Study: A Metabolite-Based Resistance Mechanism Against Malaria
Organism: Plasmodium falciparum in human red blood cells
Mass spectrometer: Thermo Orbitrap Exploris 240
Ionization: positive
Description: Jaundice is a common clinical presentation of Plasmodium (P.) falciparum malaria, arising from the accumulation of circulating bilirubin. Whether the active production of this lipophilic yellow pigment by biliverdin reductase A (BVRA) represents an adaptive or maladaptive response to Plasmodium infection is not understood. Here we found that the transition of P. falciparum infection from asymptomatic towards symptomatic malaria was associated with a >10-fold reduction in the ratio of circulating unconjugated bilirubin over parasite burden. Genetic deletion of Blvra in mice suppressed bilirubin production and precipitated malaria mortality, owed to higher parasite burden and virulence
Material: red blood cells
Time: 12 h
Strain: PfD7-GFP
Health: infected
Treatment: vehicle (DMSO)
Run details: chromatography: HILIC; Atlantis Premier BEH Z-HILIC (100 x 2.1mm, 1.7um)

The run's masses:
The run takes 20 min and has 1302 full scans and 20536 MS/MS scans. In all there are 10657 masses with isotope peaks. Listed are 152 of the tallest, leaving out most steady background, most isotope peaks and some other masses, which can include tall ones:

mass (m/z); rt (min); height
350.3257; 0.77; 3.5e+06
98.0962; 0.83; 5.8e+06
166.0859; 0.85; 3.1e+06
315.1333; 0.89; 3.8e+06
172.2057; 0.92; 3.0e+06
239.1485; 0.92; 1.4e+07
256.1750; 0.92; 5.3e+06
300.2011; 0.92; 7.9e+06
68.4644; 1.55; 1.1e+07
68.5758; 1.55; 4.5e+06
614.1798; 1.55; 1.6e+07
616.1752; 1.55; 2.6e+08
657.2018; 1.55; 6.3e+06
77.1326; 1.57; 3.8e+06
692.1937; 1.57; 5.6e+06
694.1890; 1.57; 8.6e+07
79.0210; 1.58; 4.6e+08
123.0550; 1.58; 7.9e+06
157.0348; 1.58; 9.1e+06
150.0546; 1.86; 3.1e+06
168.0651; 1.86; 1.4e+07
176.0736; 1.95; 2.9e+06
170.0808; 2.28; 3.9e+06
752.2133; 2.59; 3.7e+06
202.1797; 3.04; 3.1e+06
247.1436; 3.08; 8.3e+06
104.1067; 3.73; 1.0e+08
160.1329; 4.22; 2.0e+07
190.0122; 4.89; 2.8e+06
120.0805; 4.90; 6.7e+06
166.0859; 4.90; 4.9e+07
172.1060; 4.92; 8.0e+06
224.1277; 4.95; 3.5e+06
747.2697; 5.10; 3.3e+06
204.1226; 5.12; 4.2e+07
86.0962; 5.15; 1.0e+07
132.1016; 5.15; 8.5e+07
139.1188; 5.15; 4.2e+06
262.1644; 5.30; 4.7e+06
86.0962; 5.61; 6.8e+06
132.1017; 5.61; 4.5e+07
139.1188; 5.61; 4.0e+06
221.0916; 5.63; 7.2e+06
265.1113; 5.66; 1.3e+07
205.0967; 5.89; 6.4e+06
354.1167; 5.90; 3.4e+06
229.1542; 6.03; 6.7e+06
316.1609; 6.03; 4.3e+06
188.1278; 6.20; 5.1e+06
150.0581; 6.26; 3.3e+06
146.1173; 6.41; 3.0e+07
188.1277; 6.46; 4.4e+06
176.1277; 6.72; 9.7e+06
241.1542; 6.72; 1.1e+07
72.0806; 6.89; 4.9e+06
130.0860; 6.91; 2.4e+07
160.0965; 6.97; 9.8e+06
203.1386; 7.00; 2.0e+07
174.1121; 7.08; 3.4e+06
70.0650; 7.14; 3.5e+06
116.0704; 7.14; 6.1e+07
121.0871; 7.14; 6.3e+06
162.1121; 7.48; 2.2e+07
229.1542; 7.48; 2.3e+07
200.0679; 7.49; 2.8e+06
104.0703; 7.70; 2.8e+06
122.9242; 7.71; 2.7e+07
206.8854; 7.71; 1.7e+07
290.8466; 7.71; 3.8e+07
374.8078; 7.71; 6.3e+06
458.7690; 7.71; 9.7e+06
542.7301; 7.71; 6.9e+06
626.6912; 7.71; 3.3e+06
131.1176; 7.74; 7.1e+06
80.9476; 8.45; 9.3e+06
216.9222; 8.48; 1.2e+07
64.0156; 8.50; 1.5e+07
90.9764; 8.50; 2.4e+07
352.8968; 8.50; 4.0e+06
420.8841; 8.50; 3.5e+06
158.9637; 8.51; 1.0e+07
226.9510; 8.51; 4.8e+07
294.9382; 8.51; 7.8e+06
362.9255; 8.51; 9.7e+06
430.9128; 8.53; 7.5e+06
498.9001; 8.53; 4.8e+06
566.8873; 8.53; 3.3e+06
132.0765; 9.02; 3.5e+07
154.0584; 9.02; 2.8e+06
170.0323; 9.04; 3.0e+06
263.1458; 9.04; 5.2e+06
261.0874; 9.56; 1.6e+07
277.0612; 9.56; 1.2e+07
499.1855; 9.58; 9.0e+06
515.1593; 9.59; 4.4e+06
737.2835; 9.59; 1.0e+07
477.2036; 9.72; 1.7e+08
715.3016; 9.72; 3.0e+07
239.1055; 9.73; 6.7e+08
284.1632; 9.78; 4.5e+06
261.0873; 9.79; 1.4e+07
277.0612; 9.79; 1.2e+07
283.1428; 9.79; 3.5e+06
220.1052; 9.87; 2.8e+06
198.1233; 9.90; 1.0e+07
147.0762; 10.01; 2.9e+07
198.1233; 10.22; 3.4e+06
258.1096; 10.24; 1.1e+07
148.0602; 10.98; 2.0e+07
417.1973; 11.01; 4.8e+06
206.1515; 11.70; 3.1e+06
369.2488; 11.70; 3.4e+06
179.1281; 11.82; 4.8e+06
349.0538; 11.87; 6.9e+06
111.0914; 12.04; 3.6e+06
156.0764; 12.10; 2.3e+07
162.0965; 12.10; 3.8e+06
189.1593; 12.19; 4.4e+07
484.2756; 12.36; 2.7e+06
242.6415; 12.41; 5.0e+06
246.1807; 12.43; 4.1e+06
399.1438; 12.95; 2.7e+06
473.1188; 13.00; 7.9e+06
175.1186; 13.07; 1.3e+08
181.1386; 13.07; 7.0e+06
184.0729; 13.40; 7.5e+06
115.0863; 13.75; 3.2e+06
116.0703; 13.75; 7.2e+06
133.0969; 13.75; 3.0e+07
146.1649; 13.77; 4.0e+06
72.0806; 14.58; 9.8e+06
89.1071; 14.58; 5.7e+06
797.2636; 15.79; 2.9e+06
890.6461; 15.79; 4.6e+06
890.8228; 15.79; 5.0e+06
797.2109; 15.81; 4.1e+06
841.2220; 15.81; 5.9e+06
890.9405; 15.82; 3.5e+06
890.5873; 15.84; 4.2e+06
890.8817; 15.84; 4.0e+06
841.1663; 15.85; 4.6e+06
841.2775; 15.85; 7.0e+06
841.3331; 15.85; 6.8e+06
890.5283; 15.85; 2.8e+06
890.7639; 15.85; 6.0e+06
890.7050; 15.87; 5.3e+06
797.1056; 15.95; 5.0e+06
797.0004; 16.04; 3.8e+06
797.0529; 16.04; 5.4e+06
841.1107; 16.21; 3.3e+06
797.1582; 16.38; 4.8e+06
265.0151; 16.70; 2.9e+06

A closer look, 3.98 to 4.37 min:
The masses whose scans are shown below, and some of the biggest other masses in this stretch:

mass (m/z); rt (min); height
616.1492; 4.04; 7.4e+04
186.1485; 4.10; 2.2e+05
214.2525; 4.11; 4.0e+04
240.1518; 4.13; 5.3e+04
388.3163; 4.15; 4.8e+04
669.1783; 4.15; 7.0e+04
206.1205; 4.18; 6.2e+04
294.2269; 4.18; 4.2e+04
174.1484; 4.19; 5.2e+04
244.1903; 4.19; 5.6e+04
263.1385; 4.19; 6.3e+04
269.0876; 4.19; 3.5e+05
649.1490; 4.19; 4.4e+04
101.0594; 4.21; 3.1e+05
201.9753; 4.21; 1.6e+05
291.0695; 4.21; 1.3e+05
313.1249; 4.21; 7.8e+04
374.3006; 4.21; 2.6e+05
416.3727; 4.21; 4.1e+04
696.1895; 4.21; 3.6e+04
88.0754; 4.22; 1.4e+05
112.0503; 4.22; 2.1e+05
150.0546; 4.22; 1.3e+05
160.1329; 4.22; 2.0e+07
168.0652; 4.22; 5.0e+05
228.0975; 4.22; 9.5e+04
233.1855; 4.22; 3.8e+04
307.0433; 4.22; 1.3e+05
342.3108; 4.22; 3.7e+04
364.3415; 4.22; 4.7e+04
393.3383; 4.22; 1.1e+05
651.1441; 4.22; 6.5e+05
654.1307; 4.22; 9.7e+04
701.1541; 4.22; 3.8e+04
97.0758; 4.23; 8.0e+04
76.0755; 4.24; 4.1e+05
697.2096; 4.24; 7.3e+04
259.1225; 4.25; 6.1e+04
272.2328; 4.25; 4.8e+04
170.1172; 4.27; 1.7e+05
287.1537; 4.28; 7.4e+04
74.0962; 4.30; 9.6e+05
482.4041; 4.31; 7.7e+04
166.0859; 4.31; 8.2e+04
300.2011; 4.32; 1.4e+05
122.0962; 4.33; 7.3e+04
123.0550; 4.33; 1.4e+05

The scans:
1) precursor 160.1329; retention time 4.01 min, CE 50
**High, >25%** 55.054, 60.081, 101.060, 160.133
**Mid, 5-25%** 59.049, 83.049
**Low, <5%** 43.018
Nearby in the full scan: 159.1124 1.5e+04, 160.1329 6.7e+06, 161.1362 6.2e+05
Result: Peaks explained: 101.060 C5H9O2+, 83.049 C5H7O+, 60.081 C3H10N+, 55.054 C4H7+. The ion is C8H18NO2+. Confidence 1.00.

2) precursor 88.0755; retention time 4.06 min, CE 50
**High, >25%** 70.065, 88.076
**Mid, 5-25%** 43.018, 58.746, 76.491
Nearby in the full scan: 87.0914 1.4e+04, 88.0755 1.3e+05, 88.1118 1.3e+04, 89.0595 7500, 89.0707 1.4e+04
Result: Neutral losses: H2O to 70.065, C2H7N to 43.018. Fragment formulas: 70.065 C4H8N+, 43.018 C2H3O+. Likely formula C4H9NO ([M+H]+, ion C4H10NO+). Confidence 0.88.
Chance of each structure for C4H9NO [M+H]+: Dimethylacetamide, CC(=O)N(C)C 0.24; 3-aminobutan-2-one, CC(=O)C(C)N 0.07; pyrrolidin-3-ol, OC1CCNC1 0.04; 2-(1-Aziridinyl)ethanol, OCCN1CC1 0.03; not listed 0.62

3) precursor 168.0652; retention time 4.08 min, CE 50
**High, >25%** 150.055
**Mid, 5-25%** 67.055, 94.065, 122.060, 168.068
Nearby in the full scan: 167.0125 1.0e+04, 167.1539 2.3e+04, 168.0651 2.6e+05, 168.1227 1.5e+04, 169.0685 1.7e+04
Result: Fragments: 150.055 C8H8NO2+, 122.060 C7H8NO+, 94.065 C6H8N+. Likely formula C8H9NO3 ([M+H]+, ion C8H10NO3+). Confidence 1.00. Class: Pyridines and derivatives.
Chance of each structure for C8H9NO3 [M+H]+: Pyridoxal, Cc1ncc(CO)c(C=O)c1O 0.15; not listed 0.85

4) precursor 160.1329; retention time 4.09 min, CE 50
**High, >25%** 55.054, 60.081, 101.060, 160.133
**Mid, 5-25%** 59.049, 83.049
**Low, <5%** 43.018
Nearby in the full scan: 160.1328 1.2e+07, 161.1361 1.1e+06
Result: Fragments: 101.060 C5H9O2+, 83.049 C5H7O+, 60.081 C3H10N+, 55.054 C4H7+. The ion is C8H18NO2+. Confidence 1.00.

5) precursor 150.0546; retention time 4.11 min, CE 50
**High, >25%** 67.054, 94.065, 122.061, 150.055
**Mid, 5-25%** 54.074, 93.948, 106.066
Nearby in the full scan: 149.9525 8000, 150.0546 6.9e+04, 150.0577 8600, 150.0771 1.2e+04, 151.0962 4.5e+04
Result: Appears at about the same time as scan 3, and the two masses fit one molecule, C8H9NO3, as [M+H]+ there and [M+H-H2O]+ here. The ion is then C8H8NO2+.
Chance of each structure for C8H9NO3 [M+H-H2O]+: Pyridoxal, Cc1ncc(CO)c(C=O)c1O 0.24; not listed 0.76

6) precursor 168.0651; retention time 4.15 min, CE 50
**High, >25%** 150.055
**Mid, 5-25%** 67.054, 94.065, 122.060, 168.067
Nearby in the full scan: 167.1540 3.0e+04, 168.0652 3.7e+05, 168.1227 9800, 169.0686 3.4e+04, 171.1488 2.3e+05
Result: Assigned ions: 150.055 C8H8NO2+, 122.060 C7H8NO+, 94.065 C6H8N+, 67.054 C5H7+. Likely formula C8H9NO3 ([M+H]+, ion C8H10NO3+). Confidence 1.00. Class: Pyridines and derivatives.
Chance of each structure for C8H9NO3 [M+H]+: Pyridoxal, Cc1ncc(CO)c(C=O)c1O 0.15; not listed 0.85

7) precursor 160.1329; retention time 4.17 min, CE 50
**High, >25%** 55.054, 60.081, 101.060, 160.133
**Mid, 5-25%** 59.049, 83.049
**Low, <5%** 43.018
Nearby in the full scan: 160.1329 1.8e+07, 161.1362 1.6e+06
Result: Assigned ions: 101.060 C5H9O2+, 60.081 C3H10N+, 55.054 C4H7+. The ion is C8H18NO2+. Confidence 1.00.

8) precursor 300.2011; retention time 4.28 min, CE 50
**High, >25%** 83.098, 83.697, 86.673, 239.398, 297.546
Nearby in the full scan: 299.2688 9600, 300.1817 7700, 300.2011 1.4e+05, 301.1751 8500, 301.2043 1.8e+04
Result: The ion is C12H30NO7+. This scan alone may not settle the call. Much of the strong signal is not assigned to this ion.

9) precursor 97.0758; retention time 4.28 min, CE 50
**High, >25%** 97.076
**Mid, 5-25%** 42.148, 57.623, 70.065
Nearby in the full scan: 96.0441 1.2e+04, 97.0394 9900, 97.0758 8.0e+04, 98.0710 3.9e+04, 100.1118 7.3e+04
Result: Neutral losses: HCN to 70.065. The ion is C5H9N2+. This scan alone may not settle the call.

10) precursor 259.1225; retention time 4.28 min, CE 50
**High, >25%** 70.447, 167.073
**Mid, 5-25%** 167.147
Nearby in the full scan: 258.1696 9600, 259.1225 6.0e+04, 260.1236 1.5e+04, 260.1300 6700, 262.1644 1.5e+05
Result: Tentative composition C18H15N2+. Confidence 0.61.
Chance of each structure for C18H14N2 [M+H]+: N-phenylcarbazol-9-amine, c1ccc(Nn2c3ccccc3c3ccccc32)cc1 0.29; not listed 0.71

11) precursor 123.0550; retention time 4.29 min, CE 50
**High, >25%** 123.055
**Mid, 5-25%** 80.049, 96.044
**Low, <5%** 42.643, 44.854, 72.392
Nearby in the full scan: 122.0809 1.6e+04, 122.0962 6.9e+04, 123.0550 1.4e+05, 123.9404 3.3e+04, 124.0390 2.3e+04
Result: Neutral losses: HCN to 96.044, HNCO to 80.049. Peaks explained: 96.044 C5H6NO+, 80.049 C5H6N+. Tentatively Nicotinamide, NC(=O)c1cccnc1 or a related isomer (C6H6N2O, [M+H]+). Confidence 0.62. Class: Pyridines and derivatives.
Chance of each structure for C6H6N2O [M+H]+: Nicotinamide, NC(=O)c1cccnc1 0.47; Isonicotinamide, NC(=O)c1ccncc1 0.08; not listed 0.45

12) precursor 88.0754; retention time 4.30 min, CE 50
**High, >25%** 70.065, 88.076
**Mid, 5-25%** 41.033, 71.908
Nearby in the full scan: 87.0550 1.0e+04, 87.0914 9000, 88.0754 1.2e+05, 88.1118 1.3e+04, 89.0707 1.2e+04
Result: Neutral losses: H2O to 70.065. Likely formula C4H9NO ([M+H]+, ion C4H10NO+). Confidence 0.84.
Chance of each structure for C4H9NO [M+H]+: 3-aminobut-3-en-2-ol, C=C(N)C(C)O 0.12; 2-(1-Aziridinyl)ethanol, OCCN1CC1 0.05; (1-methylaziridin-2-yl)methanol, CN1CC1CO 0.04; not listed 0.79

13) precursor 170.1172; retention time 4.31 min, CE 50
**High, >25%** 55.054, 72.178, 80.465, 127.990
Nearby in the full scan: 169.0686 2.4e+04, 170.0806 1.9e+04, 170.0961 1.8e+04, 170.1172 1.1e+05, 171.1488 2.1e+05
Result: The ion is C9H16NO2+. This scan alone may not settle the call. Much of the strong signal is not assigned to this ion.

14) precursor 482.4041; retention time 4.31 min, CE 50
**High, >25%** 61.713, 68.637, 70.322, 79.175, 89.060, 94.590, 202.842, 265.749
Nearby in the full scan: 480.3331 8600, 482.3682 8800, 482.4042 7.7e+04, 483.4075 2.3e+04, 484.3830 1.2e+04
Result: Tentative composition C25H56NO7+. This scan alone may not settle the call. Much of the strong signal is not assigned to this ion.

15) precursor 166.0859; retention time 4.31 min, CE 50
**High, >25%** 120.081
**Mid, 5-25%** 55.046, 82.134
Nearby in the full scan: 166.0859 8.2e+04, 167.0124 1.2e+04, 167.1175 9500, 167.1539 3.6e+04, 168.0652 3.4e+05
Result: Neutral losses: CH2O2 to 120.081. Likely formula C9H11NO2 ([M+H]+, ion C9H12NO2+). This scan alone may not settle the call. Confidence 0.80.
Chance of each structure for C9H11NO2 [M+H]+: Phenylalanine, NC(Cc1ccccc1)C(=O)O 0.13; not listed 0.87

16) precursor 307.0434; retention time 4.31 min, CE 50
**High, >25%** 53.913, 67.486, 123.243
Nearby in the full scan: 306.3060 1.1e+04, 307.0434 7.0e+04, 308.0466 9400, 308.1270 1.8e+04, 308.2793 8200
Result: The ion is C10H12KN4O5+. This ion alone may not settle the call. Much of the strong signal is not assigned to this ion.

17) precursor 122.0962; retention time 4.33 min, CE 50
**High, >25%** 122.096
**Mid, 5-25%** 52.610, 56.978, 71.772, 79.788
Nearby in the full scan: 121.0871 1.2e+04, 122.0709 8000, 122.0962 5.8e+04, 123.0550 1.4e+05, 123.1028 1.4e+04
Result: The ion is C8H12N+. This scan alone may not settle the call.

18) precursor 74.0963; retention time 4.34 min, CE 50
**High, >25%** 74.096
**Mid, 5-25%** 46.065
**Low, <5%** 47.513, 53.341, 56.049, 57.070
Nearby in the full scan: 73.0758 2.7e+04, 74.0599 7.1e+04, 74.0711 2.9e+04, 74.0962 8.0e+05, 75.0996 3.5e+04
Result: Neutral losses: NH3 to 57.070, C2H4 to 46.065. Assigned product ions: 57.070 C4H9+, 46.065 C2H8N+. The ion is C4H12N+. Confidence 1.00. Class: Organonitrogen compounds. May be an in-source fragment.

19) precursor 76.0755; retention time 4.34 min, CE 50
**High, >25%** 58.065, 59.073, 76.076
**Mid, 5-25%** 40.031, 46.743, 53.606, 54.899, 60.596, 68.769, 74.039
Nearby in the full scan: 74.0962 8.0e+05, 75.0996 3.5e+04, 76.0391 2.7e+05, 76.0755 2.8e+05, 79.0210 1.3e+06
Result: Neutral losses: H2O to 58.065. Tentatively Trimethylamine N-oxide, C[N+](C)(C)[O-] or a related isomer (C3H9NO, [M+H]+). Confidence 0.64. Class: Organonitrogen compounds.
Chance of each structure: Trimethylamine N-oxide, C[N+](C)(C)[O-] as [M+H]+ 0.43; Hydroxytrimethylaminium, C[N+](C)(C)O as [M]+ 0.07; not listed 0.50

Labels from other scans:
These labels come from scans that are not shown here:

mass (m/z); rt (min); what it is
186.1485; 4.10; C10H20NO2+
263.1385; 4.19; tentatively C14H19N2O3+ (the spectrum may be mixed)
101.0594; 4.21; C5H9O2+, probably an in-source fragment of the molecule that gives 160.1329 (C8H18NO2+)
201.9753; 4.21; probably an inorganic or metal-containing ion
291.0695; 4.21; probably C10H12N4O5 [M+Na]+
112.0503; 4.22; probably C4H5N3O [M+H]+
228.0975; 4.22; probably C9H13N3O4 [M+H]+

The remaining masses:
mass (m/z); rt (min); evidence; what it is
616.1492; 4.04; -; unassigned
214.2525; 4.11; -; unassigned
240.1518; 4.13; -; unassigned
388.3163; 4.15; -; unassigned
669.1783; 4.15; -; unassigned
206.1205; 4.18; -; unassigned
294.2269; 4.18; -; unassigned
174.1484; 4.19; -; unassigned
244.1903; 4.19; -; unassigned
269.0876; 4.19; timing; probably [M+H]+ of the molecule that gives 291.0695 (C10H12N4O5)
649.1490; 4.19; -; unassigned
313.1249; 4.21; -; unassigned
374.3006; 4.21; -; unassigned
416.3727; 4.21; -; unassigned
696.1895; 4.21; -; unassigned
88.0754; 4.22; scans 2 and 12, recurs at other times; probably C4H9NO [M+H]+ (perhaps background, or a peak's tail)
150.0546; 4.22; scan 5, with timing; probably [M+H-H2O]+ of the molecule that gives 168.0652 (C8H9NO3)
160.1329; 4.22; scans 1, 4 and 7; C8H18NO2+
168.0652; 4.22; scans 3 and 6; probably C8H9NO3 [M+H]+
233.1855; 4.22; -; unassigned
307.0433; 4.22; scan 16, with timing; probably [M+K]+ of the molecule that gives 291.0695 (C10H12N4O5)
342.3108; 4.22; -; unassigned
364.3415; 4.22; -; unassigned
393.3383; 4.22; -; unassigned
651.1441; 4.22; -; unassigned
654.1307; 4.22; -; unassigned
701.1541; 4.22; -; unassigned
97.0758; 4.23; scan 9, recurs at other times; probably C5H9N2+ (perhaps background, or a peak's tail)
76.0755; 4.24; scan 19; tentatively Trimethylamine N-oxide or an isomer, C3H9NO [M+H]+
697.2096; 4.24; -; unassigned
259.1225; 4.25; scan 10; tentatively C18H15N2+
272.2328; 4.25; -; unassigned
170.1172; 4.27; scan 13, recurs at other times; probably C9H16NO2+ (the spectrum may be mixed) (perhaps background, or a peak's tail)
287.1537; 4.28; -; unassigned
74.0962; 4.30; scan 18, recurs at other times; C4H12N+ (perhaps background, or a peak's tail)
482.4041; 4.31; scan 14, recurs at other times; tentatively C25H56NO7+ (the spectrum may be mixed) (perhaps background, or a peak's tail)
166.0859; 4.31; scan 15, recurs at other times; probably C9H11NO2 [M+H]+ (perhaps background, or a peak's tail)
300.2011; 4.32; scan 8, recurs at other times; probably C12H30NO7+ (the spectrum may be mixed) (perhaps background, or a peak's tail)
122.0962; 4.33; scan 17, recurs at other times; probably C8H12N+ (perhaps background, or a peak's tail)
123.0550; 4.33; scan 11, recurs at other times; tentatively Nicotinamide or an isomer, C6H6N2O [M+H]+ (perhaps background, or a peak's tail)

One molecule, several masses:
- At 4.21 min, 3 masses probably come from one molecule, C10H12N4O5: 291.0695 [M+Na]+, 269.0876 [M+H]+ and 307.0433 [M+K]+.
- At 4.22 min, 2 masses probably come from one molecule, C8H9NO3: 168.0652 [M+H]+ and 150.0546 [M+H-H2O]+.